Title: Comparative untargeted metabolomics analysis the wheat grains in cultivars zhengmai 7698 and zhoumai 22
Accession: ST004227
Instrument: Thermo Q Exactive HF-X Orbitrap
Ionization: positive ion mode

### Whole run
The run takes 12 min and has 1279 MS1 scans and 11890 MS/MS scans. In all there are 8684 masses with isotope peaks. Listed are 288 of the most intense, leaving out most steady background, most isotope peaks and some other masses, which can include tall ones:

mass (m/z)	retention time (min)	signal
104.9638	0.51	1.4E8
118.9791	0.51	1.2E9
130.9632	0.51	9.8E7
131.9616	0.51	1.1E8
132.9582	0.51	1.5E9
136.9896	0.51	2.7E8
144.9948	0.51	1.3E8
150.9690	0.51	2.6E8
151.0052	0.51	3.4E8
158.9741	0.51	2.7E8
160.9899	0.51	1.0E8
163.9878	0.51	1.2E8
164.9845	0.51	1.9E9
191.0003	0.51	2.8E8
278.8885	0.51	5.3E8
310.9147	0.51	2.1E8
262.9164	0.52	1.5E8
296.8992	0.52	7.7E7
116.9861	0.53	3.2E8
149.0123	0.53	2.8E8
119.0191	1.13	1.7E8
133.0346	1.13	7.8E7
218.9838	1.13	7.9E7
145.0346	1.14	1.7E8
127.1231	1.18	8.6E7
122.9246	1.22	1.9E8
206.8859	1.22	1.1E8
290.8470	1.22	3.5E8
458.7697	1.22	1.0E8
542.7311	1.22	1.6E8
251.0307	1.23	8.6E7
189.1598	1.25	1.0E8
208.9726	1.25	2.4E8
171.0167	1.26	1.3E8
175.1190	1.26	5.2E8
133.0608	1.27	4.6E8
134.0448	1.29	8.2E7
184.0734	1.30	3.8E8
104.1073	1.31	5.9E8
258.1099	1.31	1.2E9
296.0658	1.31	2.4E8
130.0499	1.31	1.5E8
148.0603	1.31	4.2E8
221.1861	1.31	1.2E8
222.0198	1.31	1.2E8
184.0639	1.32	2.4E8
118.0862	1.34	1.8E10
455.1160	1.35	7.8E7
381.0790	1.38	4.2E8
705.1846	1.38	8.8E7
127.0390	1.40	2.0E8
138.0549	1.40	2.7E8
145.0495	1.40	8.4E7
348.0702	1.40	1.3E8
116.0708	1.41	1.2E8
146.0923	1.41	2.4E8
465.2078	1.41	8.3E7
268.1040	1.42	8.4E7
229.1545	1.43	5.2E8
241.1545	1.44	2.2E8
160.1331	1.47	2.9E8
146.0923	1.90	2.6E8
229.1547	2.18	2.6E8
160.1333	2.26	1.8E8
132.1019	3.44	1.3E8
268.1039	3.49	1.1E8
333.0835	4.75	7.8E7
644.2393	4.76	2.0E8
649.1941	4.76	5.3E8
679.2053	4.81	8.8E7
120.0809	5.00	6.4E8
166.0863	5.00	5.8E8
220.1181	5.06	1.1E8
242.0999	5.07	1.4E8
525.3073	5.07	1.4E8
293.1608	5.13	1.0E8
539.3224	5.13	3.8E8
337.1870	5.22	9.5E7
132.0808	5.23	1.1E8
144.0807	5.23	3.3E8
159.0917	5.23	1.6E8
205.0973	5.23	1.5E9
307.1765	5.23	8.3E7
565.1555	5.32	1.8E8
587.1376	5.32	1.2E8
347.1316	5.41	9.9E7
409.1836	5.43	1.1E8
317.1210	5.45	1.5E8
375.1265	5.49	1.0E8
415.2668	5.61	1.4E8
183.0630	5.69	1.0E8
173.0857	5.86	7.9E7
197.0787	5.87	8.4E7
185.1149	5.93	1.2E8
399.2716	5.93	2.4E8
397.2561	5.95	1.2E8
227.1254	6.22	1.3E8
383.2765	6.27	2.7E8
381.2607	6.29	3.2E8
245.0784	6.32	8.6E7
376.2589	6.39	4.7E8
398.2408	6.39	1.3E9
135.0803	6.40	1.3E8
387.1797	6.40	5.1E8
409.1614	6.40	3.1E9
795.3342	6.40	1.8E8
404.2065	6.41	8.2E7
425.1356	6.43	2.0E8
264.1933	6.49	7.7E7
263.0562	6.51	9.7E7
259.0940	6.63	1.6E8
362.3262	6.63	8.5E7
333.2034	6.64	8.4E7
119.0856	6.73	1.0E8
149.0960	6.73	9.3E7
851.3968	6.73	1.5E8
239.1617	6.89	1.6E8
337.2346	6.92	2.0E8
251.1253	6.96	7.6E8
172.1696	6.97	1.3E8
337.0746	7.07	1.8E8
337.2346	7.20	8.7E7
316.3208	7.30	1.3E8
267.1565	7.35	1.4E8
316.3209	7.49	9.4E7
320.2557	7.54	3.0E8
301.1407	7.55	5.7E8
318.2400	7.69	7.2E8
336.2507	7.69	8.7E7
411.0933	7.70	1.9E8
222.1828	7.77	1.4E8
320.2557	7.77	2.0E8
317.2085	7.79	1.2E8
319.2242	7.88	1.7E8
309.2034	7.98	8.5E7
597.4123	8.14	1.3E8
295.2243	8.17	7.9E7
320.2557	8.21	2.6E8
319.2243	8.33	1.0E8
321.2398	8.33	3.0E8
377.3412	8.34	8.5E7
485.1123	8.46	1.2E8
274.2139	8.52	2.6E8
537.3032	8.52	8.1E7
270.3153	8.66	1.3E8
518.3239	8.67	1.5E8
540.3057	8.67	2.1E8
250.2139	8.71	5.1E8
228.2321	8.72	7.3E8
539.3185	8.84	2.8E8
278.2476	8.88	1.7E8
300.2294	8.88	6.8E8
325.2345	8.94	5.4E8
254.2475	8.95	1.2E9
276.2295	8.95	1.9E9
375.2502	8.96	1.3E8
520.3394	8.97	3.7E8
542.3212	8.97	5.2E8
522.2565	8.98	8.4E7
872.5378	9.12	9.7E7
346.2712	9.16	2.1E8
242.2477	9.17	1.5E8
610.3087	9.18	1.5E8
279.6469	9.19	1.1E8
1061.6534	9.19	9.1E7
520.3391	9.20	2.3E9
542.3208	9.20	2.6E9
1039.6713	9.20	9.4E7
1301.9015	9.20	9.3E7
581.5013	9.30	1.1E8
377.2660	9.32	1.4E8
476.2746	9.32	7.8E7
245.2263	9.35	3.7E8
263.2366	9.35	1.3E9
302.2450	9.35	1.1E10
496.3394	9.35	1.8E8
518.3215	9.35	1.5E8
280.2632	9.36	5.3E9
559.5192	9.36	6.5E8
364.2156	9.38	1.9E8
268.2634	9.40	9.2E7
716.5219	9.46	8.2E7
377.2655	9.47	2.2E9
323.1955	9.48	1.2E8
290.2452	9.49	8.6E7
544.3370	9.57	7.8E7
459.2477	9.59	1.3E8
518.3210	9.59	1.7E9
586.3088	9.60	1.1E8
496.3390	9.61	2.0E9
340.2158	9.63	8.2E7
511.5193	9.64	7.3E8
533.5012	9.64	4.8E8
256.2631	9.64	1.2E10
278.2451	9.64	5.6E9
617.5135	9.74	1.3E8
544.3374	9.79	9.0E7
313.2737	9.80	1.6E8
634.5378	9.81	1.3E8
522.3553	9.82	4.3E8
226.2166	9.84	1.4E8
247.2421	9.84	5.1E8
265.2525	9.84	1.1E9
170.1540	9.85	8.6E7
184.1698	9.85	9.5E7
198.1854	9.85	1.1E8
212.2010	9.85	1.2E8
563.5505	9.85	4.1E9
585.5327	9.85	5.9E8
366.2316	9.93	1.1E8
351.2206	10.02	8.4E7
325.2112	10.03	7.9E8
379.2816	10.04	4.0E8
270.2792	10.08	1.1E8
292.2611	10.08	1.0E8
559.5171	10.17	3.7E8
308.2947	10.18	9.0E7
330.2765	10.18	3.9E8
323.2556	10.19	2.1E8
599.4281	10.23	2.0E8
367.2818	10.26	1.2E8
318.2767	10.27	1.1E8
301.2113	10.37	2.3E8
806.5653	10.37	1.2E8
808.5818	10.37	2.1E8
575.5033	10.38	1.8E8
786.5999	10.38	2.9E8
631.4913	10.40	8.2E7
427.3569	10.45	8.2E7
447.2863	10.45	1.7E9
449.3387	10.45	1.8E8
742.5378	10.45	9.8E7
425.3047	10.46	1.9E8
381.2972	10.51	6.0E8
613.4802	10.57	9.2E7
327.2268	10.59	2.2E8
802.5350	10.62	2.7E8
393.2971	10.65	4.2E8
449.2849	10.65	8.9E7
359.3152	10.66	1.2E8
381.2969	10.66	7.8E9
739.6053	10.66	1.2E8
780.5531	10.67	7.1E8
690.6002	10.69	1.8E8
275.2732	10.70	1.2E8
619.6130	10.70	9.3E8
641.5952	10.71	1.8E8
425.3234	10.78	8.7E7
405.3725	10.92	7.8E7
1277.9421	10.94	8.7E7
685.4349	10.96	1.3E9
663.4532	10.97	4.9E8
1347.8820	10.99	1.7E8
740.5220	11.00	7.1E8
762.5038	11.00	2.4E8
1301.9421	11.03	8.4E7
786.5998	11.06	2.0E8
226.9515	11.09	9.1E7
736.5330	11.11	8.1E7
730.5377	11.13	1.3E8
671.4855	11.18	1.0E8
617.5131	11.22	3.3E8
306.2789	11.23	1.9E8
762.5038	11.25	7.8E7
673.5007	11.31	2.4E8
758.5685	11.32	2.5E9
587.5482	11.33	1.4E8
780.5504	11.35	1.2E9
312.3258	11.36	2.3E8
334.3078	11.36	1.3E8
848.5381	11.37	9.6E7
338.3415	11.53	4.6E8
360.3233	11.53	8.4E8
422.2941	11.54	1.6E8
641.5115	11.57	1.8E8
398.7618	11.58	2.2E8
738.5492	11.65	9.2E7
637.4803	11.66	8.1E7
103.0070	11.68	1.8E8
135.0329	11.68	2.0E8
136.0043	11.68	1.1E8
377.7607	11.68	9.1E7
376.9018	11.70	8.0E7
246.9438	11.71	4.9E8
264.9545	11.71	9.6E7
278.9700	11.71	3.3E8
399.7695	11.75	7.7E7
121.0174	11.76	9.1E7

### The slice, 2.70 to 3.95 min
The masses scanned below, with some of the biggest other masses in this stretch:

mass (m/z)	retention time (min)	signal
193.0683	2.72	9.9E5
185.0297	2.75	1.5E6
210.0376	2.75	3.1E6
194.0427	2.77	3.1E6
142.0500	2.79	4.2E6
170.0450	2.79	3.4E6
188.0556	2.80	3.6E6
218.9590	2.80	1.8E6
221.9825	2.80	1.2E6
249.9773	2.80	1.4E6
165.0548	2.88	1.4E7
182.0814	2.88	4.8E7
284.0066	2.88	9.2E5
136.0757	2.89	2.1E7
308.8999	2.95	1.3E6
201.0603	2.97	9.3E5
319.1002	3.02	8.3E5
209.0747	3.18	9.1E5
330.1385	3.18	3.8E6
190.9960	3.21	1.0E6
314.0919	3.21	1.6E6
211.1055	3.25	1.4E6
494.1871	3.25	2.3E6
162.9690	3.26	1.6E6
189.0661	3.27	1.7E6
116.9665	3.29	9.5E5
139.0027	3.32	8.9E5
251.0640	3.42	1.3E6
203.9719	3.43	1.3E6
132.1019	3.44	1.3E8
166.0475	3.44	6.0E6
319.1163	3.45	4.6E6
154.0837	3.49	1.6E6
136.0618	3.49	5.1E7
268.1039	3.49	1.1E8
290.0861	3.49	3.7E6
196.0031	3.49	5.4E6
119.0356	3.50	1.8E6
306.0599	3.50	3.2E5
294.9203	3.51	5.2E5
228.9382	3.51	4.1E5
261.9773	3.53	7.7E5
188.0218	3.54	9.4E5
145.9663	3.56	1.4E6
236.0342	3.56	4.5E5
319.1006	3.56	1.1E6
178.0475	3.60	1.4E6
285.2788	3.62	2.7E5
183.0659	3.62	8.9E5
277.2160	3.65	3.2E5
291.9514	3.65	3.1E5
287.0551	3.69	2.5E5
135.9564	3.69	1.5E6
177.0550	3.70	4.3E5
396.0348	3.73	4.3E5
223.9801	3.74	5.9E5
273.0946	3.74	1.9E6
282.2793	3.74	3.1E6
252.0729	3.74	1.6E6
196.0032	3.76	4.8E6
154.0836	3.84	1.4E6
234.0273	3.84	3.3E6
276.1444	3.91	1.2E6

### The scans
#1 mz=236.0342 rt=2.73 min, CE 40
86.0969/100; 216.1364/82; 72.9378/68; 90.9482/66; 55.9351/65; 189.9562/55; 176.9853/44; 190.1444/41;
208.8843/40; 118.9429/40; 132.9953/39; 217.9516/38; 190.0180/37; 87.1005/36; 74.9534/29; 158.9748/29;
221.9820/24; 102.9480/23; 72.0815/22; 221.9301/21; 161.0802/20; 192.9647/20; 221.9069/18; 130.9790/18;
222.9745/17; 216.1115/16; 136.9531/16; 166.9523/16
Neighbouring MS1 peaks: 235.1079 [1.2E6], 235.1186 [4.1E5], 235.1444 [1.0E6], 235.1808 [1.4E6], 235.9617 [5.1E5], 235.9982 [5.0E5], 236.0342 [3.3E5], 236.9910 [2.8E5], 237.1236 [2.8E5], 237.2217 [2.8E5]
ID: Reads as inorganic or metal-containing ion. Estimated probability 0.65. The spectrum may be mixed.

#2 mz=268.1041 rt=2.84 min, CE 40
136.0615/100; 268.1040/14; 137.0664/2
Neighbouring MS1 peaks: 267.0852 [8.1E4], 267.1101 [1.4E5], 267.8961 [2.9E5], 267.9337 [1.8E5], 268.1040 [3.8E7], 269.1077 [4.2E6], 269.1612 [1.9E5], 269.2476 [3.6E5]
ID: [M+H]+ of C10H13N5O4, probably Adenosine, Nc1ncnc2c1ncn2C1OC(CO)C(O)C1O. Estimated probability 0.75.
Fragment ions: 136.0615: C5H6N5+ protonated adenine | 268.1040: precursor
Ranked candidates for C10H13N5O4 [M+H]+: Adenosine, Nc1ncnc2c1ncn2C1OC(CO)C(O)C1O: 75% | not listed: 25%

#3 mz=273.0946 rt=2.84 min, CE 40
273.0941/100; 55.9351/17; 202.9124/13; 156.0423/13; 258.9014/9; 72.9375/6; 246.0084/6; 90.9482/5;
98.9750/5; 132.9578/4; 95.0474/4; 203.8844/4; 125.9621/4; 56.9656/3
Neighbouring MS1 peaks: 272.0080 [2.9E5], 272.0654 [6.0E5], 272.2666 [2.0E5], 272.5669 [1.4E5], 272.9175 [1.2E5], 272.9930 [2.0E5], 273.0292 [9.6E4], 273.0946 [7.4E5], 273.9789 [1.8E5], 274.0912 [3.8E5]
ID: Reads as inorganic or metal-containing ion. A better scan would help confirm this. Estimated probability 0.78.

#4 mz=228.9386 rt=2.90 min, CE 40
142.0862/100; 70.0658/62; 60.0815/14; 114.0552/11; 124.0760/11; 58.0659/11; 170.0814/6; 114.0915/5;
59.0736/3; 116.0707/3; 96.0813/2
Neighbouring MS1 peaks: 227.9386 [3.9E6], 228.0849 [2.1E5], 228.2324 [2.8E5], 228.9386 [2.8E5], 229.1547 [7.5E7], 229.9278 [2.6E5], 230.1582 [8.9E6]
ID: No annotation. The spectrum may be mixed.

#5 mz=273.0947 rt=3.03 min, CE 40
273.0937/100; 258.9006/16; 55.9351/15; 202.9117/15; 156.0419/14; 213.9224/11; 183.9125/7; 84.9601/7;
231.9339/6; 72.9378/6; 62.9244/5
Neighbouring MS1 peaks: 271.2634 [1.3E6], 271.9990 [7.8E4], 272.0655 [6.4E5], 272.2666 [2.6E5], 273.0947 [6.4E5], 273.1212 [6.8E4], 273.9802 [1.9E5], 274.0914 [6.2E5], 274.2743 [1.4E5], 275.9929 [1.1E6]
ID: Reads as inorganic or metal-containing ion. Estimated probability 0.80.

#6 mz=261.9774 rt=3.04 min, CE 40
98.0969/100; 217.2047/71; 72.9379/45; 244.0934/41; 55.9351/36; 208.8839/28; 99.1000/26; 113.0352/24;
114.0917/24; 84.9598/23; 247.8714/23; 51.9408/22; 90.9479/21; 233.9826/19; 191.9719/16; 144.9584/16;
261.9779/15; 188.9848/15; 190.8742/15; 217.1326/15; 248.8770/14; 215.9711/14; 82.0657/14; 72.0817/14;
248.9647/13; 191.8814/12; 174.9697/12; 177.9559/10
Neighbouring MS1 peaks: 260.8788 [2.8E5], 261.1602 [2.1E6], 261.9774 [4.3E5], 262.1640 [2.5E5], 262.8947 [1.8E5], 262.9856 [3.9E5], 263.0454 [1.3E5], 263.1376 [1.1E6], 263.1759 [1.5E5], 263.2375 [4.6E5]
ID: Reads as inorganic or metal-containing ion. Estimated probability 0.80. The spectrum may be mixed.

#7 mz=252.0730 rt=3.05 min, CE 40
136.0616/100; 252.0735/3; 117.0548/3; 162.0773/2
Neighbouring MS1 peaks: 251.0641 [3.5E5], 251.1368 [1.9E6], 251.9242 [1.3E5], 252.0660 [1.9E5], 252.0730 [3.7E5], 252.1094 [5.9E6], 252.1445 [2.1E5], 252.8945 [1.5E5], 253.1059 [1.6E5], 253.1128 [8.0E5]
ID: Likely formula C9H9N5O4 ([M+H]+, ion C9H10N5O4+). Estimated probability 0.99.
Ranked candidates for C9H9N5O4 [M+H]+: 2-(6-aminopurin-9-yl)butanedioic acid, Nc1ncnc2c1ncn2C(CC(=O)O)C(=O)O: 43% | 2-(9H-purin-6-ylamino)butanedioic acid, O=C(O)CC(Nc1ncnc2[nH]cnc12)C(=O)O: 33% | not listed: 24%

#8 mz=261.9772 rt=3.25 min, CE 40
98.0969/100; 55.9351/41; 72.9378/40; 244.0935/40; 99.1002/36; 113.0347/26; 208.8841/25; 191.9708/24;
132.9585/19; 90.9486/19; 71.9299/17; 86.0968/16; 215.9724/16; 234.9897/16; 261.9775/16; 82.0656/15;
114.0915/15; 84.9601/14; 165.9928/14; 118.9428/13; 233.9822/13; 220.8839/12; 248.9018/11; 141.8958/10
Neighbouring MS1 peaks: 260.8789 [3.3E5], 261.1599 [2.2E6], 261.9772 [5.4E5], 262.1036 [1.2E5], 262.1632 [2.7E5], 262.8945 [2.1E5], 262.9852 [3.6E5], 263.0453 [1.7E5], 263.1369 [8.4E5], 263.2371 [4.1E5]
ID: Reads as inorganic or metal-containing ion. Estimated probability 0.80. The spectrum may be mixed.

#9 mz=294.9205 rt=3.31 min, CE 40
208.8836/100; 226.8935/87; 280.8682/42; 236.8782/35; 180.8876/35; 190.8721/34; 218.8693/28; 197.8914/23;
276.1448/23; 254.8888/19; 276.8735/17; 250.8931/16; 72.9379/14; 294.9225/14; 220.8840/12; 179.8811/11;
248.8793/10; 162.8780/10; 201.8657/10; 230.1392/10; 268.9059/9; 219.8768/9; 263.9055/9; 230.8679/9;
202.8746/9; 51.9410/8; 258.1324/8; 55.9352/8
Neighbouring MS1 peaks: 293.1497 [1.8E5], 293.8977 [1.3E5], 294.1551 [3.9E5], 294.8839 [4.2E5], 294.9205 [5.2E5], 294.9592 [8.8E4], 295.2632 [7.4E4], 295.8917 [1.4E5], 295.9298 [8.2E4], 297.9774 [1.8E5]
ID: Reads as inorganic or metal-containing ion. Estimated probability 0.80. The spectrum may be mixed.

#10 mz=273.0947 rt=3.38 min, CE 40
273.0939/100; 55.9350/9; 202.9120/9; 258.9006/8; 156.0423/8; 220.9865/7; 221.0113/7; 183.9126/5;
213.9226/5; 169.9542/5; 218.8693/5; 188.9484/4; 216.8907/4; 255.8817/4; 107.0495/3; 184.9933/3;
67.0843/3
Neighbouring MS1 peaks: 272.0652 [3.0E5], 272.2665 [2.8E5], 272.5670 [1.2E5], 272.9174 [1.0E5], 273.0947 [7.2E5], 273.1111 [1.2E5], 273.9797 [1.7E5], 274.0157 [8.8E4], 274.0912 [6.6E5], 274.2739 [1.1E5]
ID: Reads as inorganic or metal-containing ion. A better scan would help confirm this. Estimated probability 0.78.

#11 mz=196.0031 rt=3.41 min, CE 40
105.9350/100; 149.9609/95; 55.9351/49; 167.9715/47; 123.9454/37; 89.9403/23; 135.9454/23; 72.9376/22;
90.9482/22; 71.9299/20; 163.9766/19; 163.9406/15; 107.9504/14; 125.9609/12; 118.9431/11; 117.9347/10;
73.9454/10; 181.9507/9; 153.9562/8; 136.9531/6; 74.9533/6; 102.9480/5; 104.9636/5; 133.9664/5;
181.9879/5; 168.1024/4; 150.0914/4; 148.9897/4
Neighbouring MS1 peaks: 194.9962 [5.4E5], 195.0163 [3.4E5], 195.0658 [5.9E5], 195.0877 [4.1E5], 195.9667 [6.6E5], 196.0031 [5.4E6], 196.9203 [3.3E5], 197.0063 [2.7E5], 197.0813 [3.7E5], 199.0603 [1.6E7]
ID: Reads as inorganic or metal-containing ion. Estimated probability 0.80.

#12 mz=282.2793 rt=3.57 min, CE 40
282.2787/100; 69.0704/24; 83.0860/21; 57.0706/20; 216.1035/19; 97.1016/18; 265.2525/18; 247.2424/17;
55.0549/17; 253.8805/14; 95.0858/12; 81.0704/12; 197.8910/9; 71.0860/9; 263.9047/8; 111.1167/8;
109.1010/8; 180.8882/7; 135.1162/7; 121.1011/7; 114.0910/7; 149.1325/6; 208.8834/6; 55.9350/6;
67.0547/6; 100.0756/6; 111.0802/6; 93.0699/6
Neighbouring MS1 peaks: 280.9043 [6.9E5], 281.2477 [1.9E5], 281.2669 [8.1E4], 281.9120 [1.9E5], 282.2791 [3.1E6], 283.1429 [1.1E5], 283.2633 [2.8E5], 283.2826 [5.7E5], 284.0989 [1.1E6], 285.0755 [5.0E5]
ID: Ion formula C18H36NO+; adduct and structure open. Estimated probability 0.98. Likely class: Fatty Acyls.
Fragment ions: 55.0549: C4H7+ | 57.0706: C4H9+ | 67.0547: C5H7+ | 69.0704: C5H9+ | 71.0860: C5H11+ | 81.0704: C6H9+ | 83.0860: C6H11+ (C12H25NO lost) | 93.0699: C7H9+ | 95.0858: C7H11+ (C11H25NO lost) | 97.1016: C7H13+ (C11H23NO lost) | 100.0756: C5H10NO+ (C13H26 lost) | 109.1010: C8H13+ (C10H23NO lost) | 111.0802: C7H11O+ (C11H25N lost) | 111.1167: C8H15+ (C10H21NO lost) | 114.0910: C6H12NO+ (C12H24 lost) | 121.1011: C9H13+ | 135.1162: C10H15+ | 149.1325: C11H17+ | 247.2424: C18H31+ (H2O + NH3 lost) | 265.2525: C18H33O+ (NH3 lost) | 282.2787: precursor

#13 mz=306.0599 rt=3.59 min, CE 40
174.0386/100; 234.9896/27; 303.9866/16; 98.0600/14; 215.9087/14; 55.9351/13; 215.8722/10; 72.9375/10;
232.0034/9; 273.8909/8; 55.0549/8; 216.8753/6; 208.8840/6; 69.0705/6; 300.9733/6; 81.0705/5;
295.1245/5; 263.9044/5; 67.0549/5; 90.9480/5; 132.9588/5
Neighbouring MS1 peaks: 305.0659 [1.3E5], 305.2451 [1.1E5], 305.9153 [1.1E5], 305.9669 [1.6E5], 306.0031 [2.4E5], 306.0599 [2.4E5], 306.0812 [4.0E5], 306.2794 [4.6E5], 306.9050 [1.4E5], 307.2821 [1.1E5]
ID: This mass peaks at the same time as that of scan 2, and together they fit one molecule, C10H13N5O4, as [M+H]+ there and [M+K]+ here. So this ion is probably C10H13KN5O4+.
Fragment ions: 55.0549: C4H7+ | 67.0549: C5H7+ | 69.0705: C5H9+ | 81.0705: C6H9+ | 98.0600: C5H8NO+

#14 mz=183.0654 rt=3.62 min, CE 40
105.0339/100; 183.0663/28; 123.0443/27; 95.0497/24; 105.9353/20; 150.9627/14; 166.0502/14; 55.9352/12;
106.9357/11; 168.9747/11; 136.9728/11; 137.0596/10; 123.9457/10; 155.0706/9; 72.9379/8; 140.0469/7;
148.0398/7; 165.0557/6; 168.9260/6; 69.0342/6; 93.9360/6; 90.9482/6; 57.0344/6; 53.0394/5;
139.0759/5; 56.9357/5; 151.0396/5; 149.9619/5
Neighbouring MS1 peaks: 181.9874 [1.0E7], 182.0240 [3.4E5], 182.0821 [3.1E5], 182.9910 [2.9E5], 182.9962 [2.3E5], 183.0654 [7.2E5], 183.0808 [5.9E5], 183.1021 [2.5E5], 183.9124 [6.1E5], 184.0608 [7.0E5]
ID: Ion formula C9H11O4+; adduct and structure open. Estimated probability 0.92.
Fragment ions: 53.0394: C4H5+ (C5H6O4 lost) | 57.0344: C3H5O+ (C6H6O3 lost) | 69.0342: C4H5O+ (C5H6O3 lost) | 95.0497: C6H7O+ (C3H4O3 lost) | 105.0339: C7H5O+ (C2H6O3 lost) | 123.0443: C7H7O2+ (C2H4O2 lost) | 137.0596: C8H9O2+ (CH2O2 lost) | 139.0759: C8H11O2+ (CO2 lost) | 151.0396: C8H7O3+ (CH4O lost) | 155.0706: C8H11O3+ (CO lost) | 165.0557: C9H9O3+ (H2O lost) | 183.0663: precursor

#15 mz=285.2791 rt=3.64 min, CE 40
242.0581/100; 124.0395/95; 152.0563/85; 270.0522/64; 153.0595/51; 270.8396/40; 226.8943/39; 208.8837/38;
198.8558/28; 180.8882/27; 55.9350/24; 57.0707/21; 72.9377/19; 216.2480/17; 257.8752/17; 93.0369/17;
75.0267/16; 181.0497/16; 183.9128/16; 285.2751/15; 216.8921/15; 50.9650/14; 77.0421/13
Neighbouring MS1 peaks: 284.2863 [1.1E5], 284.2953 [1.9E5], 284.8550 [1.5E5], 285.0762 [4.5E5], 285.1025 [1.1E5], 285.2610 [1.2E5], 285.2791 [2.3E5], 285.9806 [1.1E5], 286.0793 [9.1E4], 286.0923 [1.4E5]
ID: Small ions: 57.0707 C4H9+. The spectrum may be mixed.

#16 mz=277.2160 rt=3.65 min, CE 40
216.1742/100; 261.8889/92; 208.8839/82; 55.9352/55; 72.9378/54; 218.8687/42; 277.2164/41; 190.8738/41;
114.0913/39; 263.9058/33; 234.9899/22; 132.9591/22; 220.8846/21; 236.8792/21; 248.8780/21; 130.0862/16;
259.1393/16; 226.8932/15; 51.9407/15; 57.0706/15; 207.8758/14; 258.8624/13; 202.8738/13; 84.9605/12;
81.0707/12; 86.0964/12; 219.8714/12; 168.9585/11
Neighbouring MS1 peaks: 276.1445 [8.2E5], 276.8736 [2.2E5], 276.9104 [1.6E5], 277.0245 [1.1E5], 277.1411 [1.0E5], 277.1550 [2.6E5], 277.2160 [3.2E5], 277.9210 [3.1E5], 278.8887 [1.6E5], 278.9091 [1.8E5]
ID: Reads as inorganic or metal-containing ion. Estimated probability 0.80. The spectrum may be mixed.

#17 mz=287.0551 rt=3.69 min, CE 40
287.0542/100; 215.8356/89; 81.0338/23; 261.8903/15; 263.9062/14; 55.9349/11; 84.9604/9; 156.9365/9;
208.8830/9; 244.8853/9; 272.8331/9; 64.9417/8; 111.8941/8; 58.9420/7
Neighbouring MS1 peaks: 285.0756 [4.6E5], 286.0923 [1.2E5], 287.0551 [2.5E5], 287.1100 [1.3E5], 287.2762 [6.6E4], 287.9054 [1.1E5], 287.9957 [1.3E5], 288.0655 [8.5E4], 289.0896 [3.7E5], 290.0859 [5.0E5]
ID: Reads as inorganic or metal-containing ion. Estimated probability 0.65.

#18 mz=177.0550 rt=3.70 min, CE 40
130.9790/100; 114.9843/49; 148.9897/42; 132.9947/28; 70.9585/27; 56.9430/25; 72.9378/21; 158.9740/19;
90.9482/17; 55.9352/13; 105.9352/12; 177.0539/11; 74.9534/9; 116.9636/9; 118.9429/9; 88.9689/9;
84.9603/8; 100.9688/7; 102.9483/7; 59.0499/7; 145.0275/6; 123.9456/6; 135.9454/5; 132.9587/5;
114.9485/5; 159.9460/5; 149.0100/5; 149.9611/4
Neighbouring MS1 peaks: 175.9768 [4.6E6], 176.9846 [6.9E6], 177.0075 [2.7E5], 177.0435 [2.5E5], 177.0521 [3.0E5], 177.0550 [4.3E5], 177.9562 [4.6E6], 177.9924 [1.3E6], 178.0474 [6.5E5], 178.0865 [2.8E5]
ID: Ion formula probably C10H9O3+. May be an in-source fragment. Some main peaks are unassigned, so the spectrum may be mixed. The spectrum may be mixed.

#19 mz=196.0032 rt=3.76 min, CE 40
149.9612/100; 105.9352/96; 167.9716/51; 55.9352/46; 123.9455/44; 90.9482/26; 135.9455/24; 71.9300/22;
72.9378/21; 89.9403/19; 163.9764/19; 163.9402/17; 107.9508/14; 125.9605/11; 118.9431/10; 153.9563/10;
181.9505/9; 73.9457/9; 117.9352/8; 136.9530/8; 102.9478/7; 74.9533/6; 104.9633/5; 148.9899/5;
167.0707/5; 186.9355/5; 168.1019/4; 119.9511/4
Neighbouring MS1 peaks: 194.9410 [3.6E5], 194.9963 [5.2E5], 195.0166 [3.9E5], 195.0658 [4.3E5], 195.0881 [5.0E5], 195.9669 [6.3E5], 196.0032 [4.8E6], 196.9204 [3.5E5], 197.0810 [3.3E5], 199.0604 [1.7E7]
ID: Reads as inorganic or metal-containing ion. Estimated probability 0.80.

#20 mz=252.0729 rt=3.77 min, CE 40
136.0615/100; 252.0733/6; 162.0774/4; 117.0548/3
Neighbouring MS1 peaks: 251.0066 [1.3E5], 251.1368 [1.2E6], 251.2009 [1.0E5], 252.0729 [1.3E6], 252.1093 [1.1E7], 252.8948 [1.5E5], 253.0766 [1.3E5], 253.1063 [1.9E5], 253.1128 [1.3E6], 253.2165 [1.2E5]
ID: Likely formula C9H9N5O4 ([M+H]+, ion C9H10N5O4+). Estimated probability 0.99.
Fragment ions: 162.0774: C7H8N5+ (C2H2O4 lost) | 252.0733: precursor
Ranked candidates for C9H9N5O4 [M+H]+: 2-(6-aminopurin-9-yl)butanedioic acid, Nc1ncnc2c1ncn2C(CC(=O)O)C(=O)O: 43% | 2-(9H-purin-6-ylamino)butanedioic acid, O=C(O)CC(Nc1ncnc2[nH]cnc12)C(=O)O: 33% | not listed: 24%

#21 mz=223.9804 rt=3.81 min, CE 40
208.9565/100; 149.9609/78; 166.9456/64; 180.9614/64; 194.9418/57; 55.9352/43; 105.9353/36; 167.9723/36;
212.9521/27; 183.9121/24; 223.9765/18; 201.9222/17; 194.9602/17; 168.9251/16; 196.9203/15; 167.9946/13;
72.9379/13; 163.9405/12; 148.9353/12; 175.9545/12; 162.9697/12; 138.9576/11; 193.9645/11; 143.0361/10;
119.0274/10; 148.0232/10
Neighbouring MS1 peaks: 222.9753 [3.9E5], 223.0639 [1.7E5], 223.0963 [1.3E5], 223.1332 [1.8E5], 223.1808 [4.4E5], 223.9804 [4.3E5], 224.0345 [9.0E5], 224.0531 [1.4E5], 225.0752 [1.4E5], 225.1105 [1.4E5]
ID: Reads as inorganic or metal-containing ion. Estimated probability 0.80. The spectrum may be mixed.

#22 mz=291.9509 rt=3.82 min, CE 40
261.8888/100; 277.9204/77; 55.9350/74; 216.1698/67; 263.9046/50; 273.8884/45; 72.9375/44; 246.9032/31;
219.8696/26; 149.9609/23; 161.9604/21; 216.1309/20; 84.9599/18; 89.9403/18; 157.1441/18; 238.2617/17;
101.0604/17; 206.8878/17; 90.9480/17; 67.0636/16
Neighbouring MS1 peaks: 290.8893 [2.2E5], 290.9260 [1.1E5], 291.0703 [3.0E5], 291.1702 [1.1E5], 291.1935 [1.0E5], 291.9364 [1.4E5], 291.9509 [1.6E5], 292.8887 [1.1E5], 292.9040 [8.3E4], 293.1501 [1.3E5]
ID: Reads as inorganic or metal-containing ion. Estimated probability 0.80. The spectrum may be mixed.

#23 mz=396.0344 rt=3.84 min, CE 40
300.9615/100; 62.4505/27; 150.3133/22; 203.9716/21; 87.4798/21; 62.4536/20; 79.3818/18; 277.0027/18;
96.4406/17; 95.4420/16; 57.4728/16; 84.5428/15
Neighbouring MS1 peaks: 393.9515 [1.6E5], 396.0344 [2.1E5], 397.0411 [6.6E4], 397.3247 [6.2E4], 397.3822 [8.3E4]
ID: Reads as inorganic or metal-containing ion. A better scan would help confirm this. Estimated probability 0.78.

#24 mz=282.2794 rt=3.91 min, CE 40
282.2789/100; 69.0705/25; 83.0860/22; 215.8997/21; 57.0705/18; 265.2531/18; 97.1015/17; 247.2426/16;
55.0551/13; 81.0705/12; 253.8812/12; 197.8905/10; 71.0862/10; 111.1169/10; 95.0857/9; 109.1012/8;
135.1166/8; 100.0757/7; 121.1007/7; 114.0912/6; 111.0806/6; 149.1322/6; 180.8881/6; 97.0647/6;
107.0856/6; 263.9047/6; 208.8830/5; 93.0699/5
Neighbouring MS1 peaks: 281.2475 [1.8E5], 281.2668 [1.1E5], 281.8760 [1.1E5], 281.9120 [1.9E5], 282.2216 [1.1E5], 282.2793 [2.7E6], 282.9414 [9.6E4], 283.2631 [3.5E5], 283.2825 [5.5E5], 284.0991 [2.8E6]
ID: Ion formula C18H36NO+; adduct and structure open. Estimated probability 0.98. Likely class: Fatty Acyls.
Fragment ions: 55.0551: C4H7+ | 57.0705: C4H9+ | 69.0705: C5H9+ | 71.0862: C5H11+ | 81.0705: C6H9+ | 83.0860: C6H11+ (C12H25NO lost) | 93.0699: C7H9+ | 95.0857: C7H11+ (C11H25NO lost) | 97.0647: C6H9O+ (C12H27N lost) | 97.1015: C7H13+ (C11H23NO lost) | 100.0757: C5H10NO+ (C13H26 lost) | 107.0856: C8H11+ | 109.1012: C8H13+ (C10H23NO lost) | 111.0806: C7H11O+ (C11H25N lost) | 111.1169: C8H15+ (C10H21NO lost) | 114.0912: C6H12NO+ (C12H24 lost) | 121.1007: C9H13+ | 135.1166: C10H15+ | 149.1322: C11H17+ | 247.2426: C18H31+ (H2O + NH3 lost) | 265.2531: C18H33O+ (NH3 lost) | 282.2789: precursor

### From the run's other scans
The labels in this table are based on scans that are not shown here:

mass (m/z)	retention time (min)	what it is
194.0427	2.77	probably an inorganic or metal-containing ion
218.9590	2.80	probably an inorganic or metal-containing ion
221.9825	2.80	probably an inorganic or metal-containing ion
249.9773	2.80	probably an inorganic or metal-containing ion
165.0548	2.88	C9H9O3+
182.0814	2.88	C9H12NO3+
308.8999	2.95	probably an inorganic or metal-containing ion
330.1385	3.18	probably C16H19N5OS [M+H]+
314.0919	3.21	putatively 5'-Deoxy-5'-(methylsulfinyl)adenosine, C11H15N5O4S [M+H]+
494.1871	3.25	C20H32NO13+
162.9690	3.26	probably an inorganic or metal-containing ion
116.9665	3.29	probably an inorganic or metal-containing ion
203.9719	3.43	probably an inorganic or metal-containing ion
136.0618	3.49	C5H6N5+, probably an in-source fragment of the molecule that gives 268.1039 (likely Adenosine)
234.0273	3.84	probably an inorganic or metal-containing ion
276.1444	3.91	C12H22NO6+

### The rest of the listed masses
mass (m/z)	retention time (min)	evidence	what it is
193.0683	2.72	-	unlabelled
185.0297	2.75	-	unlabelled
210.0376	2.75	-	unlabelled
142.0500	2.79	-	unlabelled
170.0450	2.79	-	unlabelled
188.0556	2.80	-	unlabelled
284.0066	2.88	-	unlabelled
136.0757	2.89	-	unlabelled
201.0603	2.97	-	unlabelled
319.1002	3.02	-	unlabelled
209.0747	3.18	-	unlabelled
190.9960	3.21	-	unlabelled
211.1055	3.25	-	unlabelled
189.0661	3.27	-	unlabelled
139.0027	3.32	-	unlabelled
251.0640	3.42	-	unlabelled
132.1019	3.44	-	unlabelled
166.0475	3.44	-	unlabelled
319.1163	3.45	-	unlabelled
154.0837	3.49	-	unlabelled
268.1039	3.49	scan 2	likely Adenosine, C10H13N5O4 [M+H]+
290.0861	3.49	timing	probably [M+Na]+ of the molecule that gives 268.1039 (likely Adenosine)
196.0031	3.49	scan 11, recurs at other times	probably an inorganic or metal-containing ion (perhaps background, or a peak's tail)
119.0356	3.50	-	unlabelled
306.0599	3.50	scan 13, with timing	probably [M+K]+ of the molecule that gives 268.1039 (likely Adenosine)
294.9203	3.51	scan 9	probably an inorganic or metal-containing ion
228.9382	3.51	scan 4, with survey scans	probably an isotope peak of 227.9386
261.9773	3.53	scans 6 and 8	probably an inorganic or metal-containing ion
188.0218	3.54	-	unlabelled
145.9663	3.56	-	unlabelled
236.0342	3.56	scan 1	probably an inorganic or metal-containing ion
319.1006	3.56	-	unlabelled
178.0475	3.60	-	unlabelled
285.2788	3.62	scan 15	unlabelled
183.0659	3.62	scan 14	C9H11O4+
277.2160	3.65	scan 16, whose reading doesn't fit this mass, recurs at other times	unlabelled (perhaps background, or a peak's tail)
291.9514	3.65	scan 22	probably an inorganic or metal-containing ion
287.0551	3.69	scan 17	probably an inorganic or metal-containing ion
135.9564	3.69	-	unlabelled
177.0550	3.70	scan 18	tentatively C10H9O3+ (the spectrum may be mixed)
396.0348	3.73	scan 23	probably an inorganic or metal-containing ion
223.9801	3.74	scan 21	probably an inorganic or metal-containing ion
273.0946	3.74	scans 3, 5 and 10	probably an inorganic or metal-containing ion
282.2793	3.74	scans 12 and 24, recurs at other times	C18H36NO+ (perhaps background, or a peak's tail)
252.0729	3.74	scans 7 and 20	probably C9H9N5O4 [M+H]+
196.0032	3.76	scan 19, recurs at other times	probably an inorganic or metal-containing ion (perhaps background, or a peak's tail)
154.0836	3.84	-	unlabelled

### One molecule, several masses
- At 3.49 min, 4 masses probably come from one molecule, likely Adenosine (C10H13N5O4): 268.1039 [M+H]+, 290.0861 [M+Na]+, 306.0599 [M+K]+ and 136.0618 fragment.